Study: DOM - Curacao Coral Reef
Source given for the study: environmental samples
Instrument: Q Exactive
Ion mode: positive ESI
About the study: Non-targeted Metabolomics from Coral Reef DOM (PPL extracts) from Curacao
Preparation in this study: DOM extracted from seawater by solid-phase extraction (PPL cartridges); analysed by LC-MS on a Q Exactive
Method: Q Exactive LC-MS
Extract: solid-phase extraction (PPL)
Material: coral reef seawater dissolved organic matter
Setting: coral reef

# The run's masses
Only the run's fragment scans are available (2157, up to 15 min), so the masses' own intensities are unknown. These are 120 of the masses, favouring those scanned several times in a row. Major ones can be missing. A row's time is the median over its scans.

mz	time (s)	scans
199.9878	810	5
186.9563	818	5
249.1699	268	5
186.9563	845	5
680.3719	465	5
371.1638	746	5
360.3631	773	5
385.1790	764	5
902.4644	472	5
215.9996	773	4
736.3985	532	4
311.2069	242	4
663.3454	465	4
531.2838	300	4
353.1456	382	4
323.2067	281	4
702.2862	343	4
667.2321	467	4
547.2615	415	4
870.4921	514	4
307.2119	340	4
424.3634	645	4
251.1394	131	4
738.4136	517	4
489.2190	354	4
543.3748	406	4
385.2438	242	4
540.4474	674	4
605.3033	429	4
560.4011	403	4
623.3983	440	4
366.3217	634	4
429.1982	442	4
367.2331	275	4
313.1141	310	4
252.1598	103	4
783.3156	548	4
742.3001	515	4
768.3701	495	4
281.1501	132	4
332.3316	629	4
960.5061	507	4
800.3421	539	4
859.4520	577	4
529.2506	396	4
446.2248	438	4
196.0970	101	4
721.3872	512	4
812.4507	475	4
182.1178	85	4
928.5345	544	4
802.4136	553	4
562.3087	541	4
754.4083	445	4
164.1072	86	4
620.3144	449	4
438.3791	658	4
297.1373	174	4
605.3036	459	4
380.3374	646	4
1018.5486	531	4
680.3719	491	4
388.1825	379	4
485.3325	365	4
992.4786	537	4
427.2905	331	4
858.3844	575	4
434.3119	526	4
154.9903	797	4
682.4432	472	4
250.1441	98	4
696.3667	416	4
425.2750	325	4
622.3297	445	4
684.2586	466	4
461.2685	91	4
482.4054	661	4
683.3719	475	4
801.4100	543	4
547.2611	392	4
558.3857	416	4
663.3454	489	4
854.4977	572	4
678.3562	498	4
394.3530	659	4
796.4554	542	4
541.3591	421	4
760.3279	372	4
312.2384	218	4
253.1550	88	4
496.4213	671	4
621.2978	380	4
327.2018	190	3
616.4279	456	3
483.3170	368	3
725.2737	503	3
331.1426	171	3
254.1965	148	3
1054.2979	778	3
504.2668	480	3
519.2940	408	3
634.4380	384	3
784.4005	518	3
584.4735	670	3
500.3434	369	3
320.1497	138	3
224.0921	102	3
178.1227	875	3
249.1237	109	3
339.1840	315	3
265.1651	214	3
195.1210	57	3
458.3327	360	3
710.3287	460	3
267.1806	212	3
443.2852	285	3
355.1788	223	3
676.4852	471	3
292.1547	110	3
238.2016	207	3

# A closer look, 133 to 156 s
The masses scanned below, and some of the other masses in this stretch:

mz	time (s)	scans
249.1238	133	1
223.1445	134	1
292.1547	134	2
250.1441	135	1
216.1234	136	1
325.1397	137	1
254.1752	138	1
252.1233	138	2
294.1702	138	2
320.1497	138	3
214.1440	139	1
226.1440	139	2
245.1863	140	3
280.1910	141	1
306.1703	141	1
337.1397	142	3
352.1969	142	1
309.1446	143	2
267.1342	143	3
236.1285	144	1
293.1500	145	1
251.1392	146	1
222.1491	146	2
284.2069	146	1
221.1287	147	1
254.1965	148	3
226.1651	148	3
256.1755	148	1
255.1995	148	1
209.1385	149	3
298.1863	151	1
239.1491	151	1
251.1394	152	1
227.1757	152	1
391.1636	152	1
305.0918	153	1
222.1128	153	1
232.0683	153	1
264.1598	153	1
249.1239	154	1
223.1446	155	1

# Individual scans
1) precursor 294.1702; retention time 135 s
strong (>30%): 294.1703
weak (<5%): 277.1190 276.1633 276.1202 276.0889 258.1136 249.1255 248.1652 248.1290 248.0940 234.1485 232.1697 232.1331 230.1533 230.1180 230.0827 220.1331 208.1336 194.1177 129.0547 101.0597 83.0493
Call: Tentative composition C16H24NO4+.
Annotated peaks:
83.0493 C5H7O+
101.0597 C5H9O2+
129.0547 C6H9O3+
194.1177 C11H16NO2+
208.1336 C12H18NO2+
220.1331 C13H18NO2+
230.1180 C14H16NO2+
230.1533 C15H20NO+
232.1331 C14H18NO2+
232.1697 C15H22NO+
234.1485 C14H20NO2+
248.1290 C14H18NO3+
248.1652 C15H22NO2+
294.1703 C16H24NO4+ (precursor)

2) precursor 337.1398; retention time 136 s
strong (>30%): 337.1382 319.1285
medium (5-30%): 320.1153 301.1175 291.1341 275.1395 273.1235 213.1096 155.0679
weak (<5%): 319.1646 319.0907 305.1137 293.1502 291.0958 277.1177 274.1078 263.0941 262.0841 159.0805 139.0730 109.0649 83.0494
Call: Ion C16H21N2O6+, likely [M+H]+ of C16H20N2O6; structure open.
Annotated peaks:
83.0494 C5H7O+
109.0649 C7H9O+
159.0805 C11H11O+
262.0841 C14H14O5+•
273.1235 C15H17N2O3+
274.1078 C15H16NO4+
275.1395 C15H19N2O3+
277.1177 C14H17N2O4+
291.1341 C15H19N2O4+
293.1502 C15H21N2O4+
305.1137 C15H17N2O5+
319.1285 C16H19N2O5+
337.1382 C16H21N2O6+ (precursor)

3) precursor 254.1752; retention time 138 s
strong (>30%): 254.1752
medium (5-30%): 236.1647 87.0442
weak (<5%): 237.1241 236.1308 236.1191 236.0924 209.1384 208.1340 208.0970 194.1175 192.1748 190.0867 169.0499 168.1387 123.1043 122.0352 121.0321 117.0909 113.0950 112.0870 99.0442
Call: Tentative composition C14H24NO3+.
Annotated peaks:
87.0442 C4H7O2+
99.0442 C5H7O2+
117.0909 C6H13O2+
168.1387 C10H18NO+
192.1748 C13H22N+
194.1175 C11H16NO2+
208.1340 C12H18NO2+
236.1647 C14H22NO2+
254.1752 C14H24NO3+ (precursor)

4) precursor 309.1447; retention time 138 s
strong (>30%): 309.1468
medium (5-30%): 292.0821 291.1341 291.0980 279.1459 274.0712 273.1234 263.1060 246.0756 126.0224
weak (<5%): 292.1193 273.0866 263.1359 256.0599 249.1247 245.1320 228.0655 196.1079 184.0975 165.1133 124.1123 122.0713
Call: Neutral losses: H2O to 291.1341, 2 H2O to 273.1234. Low-mass fragments fit 165.1133 C8H13N4+, 124.1123 C8H14N+, 122.0713 C6H8N3+.

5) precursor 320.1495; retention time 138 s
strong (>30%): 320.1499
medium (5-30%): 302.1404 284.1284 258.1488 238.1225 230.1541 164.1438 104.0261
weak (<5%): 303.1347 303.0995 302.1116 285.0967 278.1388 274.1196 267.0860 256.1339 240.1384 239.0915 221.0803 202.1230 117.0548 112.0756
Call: Ion C17H22NO5+, likely [M+H]+ of C17H21NO5; structure open.
Annotated peaks:
104.0261 C7H4O+•
112.0756 C6H10NO+
117.0548 C5H9O3+
164.1438 C11H18N+
202.1230 C13H16NO+
221.0803 C12H13O4+
230.1541 C15H20NO+
238.1225 C16H16NO+
239.0915 C12H15O5+
240.1384 C16H18NO+
256.1339 C16H18NO2+
258.1488 C16H20NO2+
274.1196 C16H18O4+•
278.1388 C15H20NO4+
284.1284 C17H18NO3+
320.1499 C17H22NO5+ (precursor)

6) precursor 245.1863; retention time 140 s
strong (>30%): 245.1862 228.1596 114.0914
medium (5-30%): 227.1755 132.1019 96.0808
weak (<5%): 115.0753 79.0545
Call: [M+H]+ of C12H24N2O3, probably N-(6-aminohexanoyl)-6-aminohexanoic acid, NCCCCCC(=O)NCCCCCC(=O)O. Likely class: Fatty Acyls.
Chance of each structure for C12H24N2O3 [M+H]+:
N-(6-aminohexanoyl)-6-aminohexanoic acid, NCCCCCC(=O)NCCCCCC(=O)O, p=74%
not listed, p=26%
Annotated peaks:
96.0808 C6H10N+
114.0914 C6H12NO+ (piece *C(=O)CCCCCN)
115.0753 C6H11O2+ (piece *CCCCCC(=O)O)
132.1019 C6H14NO2+ (piece *NCCCCCC(=O)O)
227.1755 C12H23N2O2+
228.1596 C12H22NO3+
245.1862 C12H25N2O3+ (precursor)

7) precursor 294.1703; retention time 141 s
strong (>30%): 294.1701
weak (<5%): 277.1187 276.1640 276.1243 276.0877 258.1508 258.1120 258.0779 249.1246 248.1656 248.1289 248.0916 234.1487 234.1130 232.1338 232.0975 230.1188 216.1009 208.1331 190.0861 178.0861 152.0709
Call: Tentative composition C16H24NO4+.

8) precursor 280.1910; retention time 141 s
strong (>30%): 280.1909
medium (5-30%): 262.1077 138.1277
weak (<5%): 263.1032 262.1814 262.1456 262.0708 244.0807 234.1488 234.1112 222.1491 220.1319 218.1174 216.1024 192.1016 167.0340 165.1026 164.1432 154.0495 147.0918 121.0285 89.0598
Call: Tentative composition C16H26NO3+.

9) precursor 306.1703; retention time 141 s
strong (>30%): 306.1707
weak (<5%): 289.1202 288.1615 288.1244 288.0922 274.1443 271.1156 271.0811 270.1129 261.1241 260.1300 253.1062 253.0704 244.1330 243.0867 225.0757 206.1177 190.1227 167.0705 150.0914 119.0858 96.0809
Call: Ion formula C17H24NO4+; adduct and structure open. This scan alone may not settle the call.

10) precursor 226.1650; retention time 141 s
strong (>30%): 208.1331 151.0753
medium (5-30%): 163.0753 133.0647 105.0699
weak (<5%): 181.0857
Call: Ion formula C9H24NO5+; adduct and structure open. This scan alone may not settle the call. Much of the strong signal is not assigned to this ion.

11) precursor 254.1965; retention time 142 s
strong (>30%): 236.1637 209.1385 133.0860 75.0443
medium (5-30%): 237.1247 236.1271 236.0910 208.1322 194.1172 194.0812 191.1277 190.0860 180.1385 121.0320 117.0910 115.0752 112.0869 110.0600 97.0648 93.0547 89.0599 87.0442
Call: Tentative composition C11H28NO5+.
Annotated peaks:
75.0443 C3H7O2+
87.0442 C4H7O2+
89.0599 C4H9O2+
93.0547 C3H9O3+
97.0648 C6H9O+
115.0752 C6H11O2+
117.0910 C6H13O2+
133.0860 C6H13O3+
191.1277 C9H19O4+
209.1385 C9H21O5+

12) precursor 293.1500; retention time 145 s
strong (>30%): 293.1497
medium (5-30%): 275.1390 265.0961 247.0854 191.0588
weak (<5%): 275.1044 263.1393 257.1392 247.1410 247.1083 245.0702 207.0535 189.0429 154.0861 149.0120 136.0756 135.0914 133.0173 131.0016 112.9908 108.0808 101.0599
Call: Ion formula C15H21N2O4+; adduct and structure open. This scan alone may not settle the call.

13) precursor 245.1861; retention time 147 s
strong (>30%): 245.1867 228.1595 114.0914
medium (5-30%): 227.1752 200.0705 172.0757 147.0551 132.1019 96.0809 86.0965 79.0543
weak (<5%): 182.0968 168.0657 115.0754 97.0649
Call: [M+H]+ of C12H24N2O3, probably N-(6-aminohexanoyl)-6-aminohexanoic acid, NCCCCCC(=O)NCCCCCC(=O)O. Likely class: Fatty Acyls.
Chance of each structure for C12H24N2O3 [M+H]+:
N-(6-aminohexanoyl)-6-aminohexanoic acid, NCCCCCC(=O)NCCCCCC(=O)O, p=72%
not listed, p=28%
Annotated peaks:
79.0543 C6H7+
86.0965 C5H12N+ (piece *CCCCCN)
96.0809 C6H10N+
97.0649 C6H9O+
114.0914 C6H12NO+ (piece *C(=O)CCCCCN)
115.0754 C6H11O2+ (piece *CCCCCC(=O)O)
132.1019 C6H14NO2+ (piece *NCCCCCC(=O)O)
227.1752 C12H23N2O2+
228.1595 C12H22NO3+
245.1867 C12H25N2O3+ (precursor)

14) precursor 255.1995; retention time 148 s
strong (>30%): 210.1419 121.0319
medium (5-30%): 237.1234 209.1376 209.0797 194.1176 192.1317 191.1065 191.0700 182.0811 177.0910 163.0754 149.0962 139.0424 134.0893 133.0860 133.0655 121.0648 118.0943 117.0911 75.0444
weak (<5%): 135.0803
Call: Tentative composition C11H28NO5+. The selected precursor is its M+1 isotope peak.

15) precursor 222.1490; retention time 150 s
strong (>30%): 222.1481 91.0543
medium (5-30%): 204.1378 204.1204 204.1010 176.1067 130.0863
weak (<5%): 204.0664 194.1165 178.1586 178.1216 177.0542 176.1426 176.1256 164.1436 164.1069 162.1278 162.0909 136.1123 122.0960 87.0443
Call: Ion formula C13H20NO2+; adduct and structure open.
Annotated peaks:
87.0443 C4H7O2+
91.0543 C7H7+
130.0863 C6H12NO2+
136.1123 C9H14N+
162.0909 C10H12NO+
162.1278 C11H16N+
164.1069 C10H14NO+
164.1436 C11H18N+
176.1067 C11H14NO+
178.1586 C12H20N+
204.1378 C13H18NO+
222.1481 C13H20NO2+ (precursor)

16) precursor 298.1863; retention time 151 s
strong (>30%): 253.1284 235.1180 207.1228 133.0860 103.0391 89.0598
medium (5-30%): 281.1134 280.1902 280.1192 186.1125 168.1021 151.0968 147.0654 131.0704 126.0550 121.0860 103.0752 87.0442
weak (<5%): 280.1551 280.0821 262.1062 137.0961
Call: Ion formula C12H28NO7+; adduct and structure open.
Annotated peaks:
87.0442 C4H7O2+
89.0598 C4H9O2+
103.0391 C4H7O3+
103.0752 C5H11O2+
121.0860 C5H13O3+
131.0704 C6H11O3+
133.0860 C6H13O3+
137.0961 C9H13O+
147.0654 C6H11O4+
151.0968 C6H15O4+
168.1021 C9H14NO2+
186.1125 C9H16NO3+
207.1228 C9H19O5+
235.1180 C10H19O6+
253.1284 C10H21O7+

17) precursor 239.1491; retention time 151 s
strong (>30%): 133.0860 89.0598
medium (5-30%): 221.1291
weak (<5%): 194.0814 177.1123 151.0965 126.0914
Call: [M+H]+ of C10H22O6, probably pentaethylene glycol, OCCOCCOCCOCCOCCO. Likely class: Organooxygen compounds.
Chance of each structure for C10H22O6 [M+H]+:
pentaethylene glycol, OCCOCCOCCOCCOCCO, p=83%
not listed, p=17%
Annotated peaks:
89.0598 C4H9O2+ (piece *CCOCCO)
133.0860 C6H13O3+ (piece *CCOCCOCCO)
177.1123 C8H17O4+ (piece *CCOCCOCCOCCO)

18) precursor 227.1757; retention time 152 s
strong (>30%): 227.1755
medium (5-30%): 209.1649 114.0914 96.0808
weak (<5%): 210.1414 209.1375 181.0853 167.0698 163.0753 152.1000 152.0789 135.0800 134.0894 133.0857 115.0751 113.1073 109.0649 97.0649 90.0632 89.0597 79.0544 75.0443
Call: Ion formula C12H23N2O2+; adduct and structure open.
Annotated peaks:
75.0443 C3H7O2+
79.0544 C6H7+
96.0808 C6H10N+
97.0649 C6H9O+
109.0649 C7H9O+
113.1073 C6H13N2+
114.0914 C6H12NO+
115.0751 C6H11O2+
135.0800 C9H11O+
209.1649 C12H21N2O+
227.1755 C12H23N2O2+ (precursor)

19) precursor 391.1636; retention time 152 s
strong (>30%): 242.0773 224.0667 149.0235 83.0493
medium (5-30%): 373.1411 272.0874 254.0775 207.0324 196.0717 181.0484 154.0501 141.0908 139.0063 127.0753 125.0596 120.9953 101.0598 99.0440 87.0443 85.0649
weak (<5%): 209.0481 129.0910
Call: Tentative composition C14H31O10S+.
Annotated peaks:
83.0493 C5H7O+
85.0649 C5H9O+
87.0443 C4H7O2+
99.0440 C5H7O2+
101.0598 C5H9O2+
120.9953 C3H5O3S+
125.0596 C7H9O2+
127.0753 C7H11O2+
129.0910 C7H13O2+
139.0063 C3H7O4S+
141.0908 C8H13O2+
149.0235 C8H5O3+
207.0324 C7H11O5S+
209.0481 C7H13O5S+

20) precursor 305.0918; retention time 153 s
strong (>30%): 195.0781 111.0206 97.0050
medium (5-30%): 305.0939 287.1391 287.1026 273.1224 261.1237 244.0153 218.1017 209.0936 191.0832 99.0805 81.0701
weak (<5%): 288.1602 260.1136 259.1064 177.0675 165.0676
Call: Tentative composition C9H23O7P2+.
Annotated peaks:
81.0701 C6H9+
97.0050 CH6O3P+
99.0805 C6H11O+
111.0206 C2H8O3P+
177.0675 C7H14O3P+
191.0832 C8H16O3P+
195.0781 C7H16O4P+
209.0936 C8H18O4P+
305.0939 C9H23O7P2+ (precursor)

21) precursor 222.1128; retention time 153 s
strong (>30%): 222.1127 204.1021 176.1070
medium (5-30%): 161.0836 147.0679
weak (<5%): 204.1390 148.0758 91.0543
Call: Ion C12H16NO3+, likely [M+H]+ of C12H15NO3; structure open.
Annotated peaks:
91.0543 C7H7+
147.0679 C9H9NO+•
148.0758 C9H10NO+
161.0836 C10H11NO+•
176.1070 C11H14NO+
204.1021 C12H14NO2+
222.1127 C12H16NO3+ (precursor)

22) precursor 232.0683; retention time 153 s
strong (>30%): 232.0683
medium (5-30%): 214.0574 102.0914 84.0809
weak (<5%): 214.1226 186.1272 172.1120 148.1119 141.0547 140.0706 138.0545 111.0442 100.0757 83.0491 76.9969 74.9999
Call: Neutral losses: H2O to 214.0574. Low-mass fragments fit 111.0442 C6H7O2+, 84.0809 C5H10N+. Commonly read as 84.0809 (lysine or pipecolate immonium), though other structures fit.

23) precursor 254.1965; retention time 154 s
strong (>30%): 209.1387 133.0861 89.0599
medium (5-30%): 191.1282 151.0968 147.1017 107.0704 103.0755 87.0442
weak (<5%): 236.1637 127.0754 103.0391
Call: Ion C11H28NO5+, likely [M+NH4]+ of C11H24O5; structure open.
Chance of each structure for C11H24O5 [M+NH4]+:
1-[2-[2-(2-ethoxyethoxy)ethoxy]ethoxy]-2-methoxyethane, CCOCCOCCOCCOCCOC, p=21%
not listed, p=79%
Annotated peaks:
87.0442 C4H7O2+
89.0599 C4H9O2+
103.0755 C5H11O2+
107.0704 C4H11O3+
133.0861 C6H13O3+
151.0968 C6H15O4+
191.1282 C9H19O4+
209.1387 C9H21O5+

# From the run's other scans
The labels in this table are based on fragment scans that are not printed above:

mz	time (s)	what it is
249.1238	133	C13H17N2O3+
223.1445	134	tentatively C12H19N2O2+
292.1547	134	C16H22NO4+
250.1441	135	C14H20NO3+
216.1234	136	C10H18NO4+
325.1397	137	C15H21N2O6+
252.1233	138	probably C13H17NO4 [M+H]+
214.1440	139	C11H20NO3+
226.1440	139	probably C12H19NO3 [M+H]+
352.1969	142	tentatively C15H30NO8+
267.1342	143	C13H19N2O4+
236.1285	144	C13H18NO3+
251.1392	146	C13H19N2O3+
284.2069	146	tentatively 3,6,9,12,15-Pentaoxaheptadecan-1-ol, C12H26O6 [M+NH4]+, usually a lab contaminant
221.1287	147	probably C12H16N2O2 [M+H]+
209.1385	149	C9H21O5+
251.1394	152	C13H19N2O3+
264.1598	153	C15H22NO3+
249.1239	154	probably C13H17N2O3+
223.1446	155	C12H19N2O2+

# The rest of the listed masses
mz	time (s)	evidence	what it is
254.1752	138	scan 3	tentatively C14H24NO3+
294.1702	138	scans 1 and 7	tentatively C16H24NO4+
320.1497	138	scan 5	probably C17H21NO5 [M+H]+
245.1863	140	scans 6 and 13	likely N-(6-aminohexanoyl)-6-aminohexanoic acid, C12H24N2O3 [M+H]+, usually a lab contaminant
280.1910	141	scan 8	tentatively C16H26NO3+
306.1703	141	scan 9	probably C17H24NO4+
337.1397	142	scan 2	probably C16H20N2O6 [M+H]+
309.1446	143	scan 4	not assigned
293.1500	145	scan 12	probably C15H21N2O4+
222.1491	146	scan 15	C13H20NO2+
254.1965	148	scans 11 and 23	probably C11H24O5 [M+NH4]+
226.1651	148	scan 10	probably C9H24NO5+ (the spectrum may be mixed)
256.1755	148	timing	probably [M+NH4]+ of the molecule that gives 239.1491 (likely pentaethylene glycol), usually a lab contaminant
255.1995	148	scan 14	perhaps an isotope peak of C11H28NO5+
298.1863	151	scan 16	C12H28NO7+
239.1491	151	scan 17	likely pentaethylene glycol, C10H22O6 [M+H]+, usually a lab contaminant
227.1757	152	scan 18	C12H23N2O2+
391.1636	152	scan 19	tentatively C14H31O10S+
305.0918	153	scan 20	tentatively C9H23O7P2+
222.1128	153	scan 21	probably C12H15NO3 [M+H]+
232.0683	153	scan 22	not assigned

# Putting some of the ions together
- At 151 s, 2 masses probably come from one molecule, likely pentaethylene glycol (C10H22O6), usually a lab contaminant: 239.1491 [M+H]+ and 256.1755 [M+NH4]+.